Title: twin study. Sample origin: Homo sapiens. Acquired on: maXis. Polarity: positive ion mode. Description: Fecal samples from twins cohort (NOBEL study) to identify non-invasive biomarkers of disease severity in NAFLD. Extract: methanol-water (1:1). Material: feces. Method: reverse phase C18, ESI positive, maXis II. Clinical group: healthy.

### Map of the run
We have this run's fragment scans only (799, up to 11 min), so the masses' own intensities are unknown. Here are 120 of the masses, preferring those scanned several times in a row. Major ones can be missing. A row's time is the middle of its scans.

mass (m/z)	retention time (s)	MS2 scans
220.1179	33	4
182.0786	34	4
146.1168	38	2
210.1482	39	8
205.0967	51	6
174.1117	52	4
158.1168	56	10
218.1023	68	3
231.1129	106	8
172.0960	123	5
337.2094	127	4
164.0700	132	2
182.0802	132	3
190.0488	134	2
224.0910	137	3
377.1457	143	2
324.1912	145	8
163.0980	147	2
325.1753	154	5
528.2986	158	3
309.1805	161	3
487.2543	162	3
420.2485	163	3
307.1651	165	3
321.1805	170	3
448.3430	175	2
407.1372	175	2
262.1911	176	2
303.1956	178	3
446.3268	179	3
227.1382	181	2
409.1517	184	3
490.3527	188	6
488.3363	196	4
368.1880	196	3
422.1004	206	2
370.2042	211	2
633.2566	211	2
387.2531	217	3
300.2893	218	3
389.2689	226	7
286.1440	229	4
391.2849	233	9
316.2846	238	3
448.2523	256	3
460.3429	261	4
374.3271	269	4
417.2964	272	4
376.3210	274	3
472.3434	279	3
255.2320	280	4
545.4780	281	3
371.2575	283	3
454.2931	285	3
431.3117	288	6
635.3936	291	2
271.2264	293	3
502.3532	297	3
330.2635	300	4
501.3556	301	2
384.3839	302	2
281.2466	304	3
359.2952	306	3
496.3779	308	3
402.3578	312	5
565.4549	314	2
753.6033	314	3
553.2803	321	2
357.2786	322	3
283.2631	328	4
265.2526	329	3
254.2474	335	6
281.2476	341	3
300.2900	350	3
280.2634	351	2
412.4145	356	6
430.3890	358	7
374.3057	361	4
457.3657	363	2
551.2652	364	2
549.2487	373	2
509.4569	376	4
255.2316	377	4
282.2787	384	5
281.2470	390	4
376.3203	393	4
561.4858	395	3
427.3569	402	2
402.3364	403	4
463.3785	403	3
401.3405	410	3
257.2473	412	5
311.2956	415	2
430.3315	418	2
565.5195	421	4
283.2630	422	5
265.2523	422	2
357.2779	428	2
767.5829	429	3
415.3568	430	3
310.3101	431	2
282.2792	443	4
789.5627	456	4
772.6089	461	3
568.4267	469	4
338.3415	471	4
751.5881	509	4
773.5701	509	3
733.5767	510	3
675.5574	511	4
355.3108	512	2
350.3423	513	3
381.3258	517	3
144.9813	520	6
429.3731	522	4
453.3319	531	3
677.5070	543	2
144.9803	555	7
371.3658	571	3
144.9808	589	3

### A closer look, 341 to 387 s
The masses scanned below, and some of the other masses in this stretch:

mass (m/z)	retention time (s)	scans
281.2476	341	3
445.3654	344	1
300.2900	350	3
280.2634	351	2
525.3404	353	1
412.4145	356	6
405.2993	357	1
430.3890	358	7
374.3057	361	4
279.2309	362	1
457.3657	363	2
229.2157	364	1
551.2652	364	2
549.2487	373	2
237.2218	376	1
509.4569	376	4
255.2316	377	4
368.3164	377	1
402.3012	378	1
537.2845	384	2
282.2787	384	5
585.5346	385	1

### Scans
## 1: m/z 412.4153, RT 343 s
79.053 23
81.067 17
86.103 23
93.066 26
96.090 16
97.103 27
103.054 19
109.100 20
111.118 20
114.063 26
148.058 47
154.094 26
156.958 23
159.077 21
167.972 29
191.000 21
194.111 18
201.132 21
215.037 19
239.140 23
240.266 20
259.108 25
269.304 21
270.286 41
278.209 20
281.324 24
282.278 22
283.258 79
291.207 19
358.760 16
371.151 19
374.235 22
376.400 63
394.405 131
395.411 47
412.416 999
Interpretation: Low-mass fragments fit 109.100 C8H13+, 103.054 C8H7+. Formula: undetermined. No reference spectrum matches.

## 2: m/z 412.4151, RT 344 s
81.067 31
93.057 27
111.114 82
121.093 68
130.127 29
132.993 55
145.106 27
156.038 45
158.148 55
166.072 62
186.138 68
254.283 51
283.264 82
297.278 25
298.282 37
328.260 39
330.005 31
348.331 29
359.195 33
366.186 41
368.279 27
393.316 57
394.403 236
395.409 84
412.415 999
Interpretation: Mass differences fit H2O to 394.403. Ion formula probably C26H54NO2+.

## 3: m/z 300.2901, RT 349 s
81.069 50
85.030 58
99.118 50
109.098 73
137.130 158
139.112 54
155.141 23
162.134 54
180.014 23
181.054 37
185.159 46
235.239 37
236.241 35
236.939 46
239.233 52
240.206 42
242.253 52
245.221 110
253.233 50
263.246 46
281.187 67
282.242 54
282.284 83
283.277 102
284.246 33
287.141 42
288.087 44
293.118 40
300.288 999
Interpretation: Ion formula probably C18H38NO2+.

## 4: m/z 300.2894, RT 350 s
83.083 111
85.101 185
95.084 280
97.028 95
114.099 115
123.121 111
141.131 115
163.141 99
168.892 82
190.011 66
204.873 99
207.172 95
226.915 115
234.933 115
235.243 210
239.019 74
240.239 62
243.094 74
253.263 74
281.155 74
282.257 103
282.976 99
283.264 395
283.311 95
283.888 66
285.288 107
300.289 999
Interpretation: Composition C18H38NO2+; not identified further.

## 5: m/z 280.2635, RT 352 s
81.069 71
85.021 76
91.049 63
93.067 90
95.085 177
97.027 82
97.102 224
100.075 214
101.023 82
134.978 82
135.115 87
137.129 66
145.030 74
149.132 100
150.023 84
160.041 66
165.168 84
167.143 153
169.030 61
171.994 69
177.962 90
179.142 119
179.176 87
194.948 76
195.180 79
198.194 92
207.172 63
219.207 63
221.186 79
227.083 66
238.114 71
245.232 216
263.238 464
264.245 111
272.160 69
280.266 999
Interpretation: Low-mass fragments fit 167.143 C11H19O+, 149.132 C11H17+, 95.085 C7H11+, 81.069 C6H9+. Formula: undetermined. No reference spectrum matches.

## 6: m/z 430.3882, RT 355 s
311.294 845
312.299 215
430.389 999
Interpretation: Tentatively bis(2-hydroxyethyl)-methyl-(2-octadecanoyloxyethyl)azanium, CCCCCCCCCCCCCCCCCC(=O)OCC[N+](C)(CCO)CCO or a related isomer (C25H52NO4, [M]+).

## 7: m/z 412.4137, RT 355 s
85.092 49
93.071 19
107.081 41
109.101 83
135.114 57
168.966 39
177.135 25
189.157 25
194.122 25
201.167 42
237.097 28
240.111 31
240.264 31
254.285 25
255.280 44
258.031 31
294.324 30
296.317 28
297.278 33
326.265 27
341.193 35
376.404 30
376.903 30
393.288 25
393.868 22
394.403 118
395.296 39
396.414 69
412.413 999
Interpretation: Mass differences fit H2O to 394.403. Ion formula probably C26H54NO2+.

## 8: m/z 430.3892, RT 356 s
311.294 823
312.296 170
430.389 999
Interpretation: Tentatively bis(2-hydroxyethyl)-methyl-(2-octadecanoyloxyethyl)azanium, CCCCCCCCCCCCCCCCCC(=O)OCC[N+](C)(CCO)CCO or a related isomer (C25H52NO4, [M]+).

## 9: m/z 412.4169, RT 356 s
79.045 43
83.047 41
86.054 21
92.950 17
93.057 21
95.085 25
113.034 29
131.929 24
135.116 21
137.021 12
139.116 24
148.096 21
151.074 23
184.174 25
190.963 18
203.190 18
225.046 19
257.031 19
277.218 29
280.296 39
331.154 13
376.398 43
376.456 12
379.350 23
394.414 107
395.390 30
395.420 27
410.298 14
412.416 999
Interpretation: Mass differences fit NH3 to 395.390. Low-mass fragments fit 148.096 C6H14NO3+, 135.116 C10H15+, 113.034 C4H5N2O2+, 95.085 C7H11+. Formula: undetermined. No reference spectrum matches.

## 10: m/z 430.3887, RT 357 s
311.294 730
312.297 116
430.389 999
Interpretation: Tentatively bis(2-hydroxyethyl)-methyl-(2-octadecanoyloxyethyl)azanium, CCCCCCCCCCCCCCCCCC(=O)OCC[N+](C)(CCO)CCO or a related isomer (C25H52NO4, [M]+).

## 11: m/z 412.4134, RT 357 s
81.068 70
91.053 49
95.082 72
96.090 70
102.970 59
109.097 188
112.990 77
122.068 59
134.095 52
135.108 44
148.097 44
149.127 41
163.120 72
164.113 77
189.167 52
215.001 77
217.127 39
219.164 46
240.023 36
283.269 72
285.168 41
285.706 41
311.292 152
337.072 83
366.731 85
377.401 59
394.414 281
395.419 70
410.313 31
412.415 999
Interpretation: Ion formula probably C26H54NO2+.

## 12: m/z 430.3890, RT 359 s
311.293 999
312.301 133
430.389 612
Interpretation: Tentatively bis(2-hydroxyethyl)-methyl-(2-octadecanoyloxyethyl)azanium, CCCCCCCCCCCCCCCCCC(=O)OCC[N+](C)(CCO)CCO or a related isomer (C25H52NO4, [M]+).

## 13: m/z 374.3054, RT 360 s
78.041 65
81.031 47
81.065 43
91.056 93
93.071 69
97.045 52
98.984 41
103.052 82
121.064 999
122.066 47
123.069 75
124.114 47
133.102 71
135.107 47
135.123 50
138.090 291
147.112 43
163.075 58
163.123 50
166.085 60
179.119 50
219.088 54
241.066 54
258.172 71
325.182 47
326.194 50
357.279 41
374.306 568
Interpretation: Low-mass fragments fit 121.064 C8H9O+. Formula candidates: C24H40NO2+, score 0.47. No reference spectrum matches.

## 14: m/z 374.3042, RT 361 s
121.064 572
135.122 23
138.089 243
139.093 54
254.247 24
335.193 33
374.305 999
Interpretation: Ion formula probably C24H40NO2+. This scan alone may not settle the call.

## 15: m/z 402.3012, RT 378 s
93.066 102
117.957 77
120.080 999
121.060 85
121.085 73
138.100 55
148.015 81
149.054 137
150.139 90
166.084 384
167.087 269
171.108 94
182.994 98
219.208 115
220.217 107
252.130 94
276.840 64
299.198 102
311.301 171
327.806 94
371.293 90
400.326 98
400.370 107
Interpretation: Likely formula C25H39NO3 ([M+H]+, ion C25H40NO3+). Class: Carboxylic acids and derivatives.

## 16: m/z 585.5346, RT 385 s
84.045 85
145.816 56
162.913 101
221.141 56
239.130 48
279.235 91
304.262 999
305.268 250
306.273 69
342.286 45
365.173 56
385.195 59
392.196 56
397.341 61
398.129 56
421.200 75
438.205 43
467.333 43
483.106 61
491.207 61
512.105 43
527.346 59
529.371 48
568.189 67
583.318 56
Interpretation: A weak lead: FA 18:1 amide, C18H35NO, [2M+Na]+. This ion alone may not settle the call.

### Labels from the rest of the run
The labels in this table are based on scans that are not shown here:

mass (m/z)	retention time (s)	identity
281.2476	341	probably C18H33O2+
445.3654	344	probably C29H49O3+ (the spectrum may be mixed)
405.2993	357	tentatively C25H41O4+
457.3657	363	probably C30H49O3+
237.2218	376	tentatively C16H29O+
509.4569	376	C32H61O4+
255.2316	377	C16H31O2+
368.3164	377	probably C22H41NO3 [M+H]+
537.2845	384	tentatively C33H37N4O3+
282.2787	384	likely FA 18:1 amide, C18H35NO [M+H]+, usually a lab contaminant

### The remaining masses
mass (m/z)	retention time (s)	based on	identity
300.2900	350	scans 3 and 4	tentatively C18H38NO2+
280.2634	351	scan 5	not assigned
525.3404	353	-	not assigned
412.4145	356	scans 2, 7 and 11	tentatively C26H54NO2+
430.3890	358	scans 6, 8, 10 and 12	tentatively bis(2-hydroxyethyl)-methyl-(2-octadecanoyloxyethyl)azanium or an isomer, C25H52NO4 [M]+, usually a lab contaminant
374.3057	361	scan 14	tentatively C24H40NO2+
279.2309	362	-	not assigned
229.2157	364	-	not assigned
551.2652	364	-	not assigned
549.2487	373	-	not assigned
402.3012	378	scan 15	probably C25H39NO3 [M+H]+
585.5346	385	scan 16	tentatively FA 18:1 amide, C18H35NO [2M+Na]+, usually a lab contaminant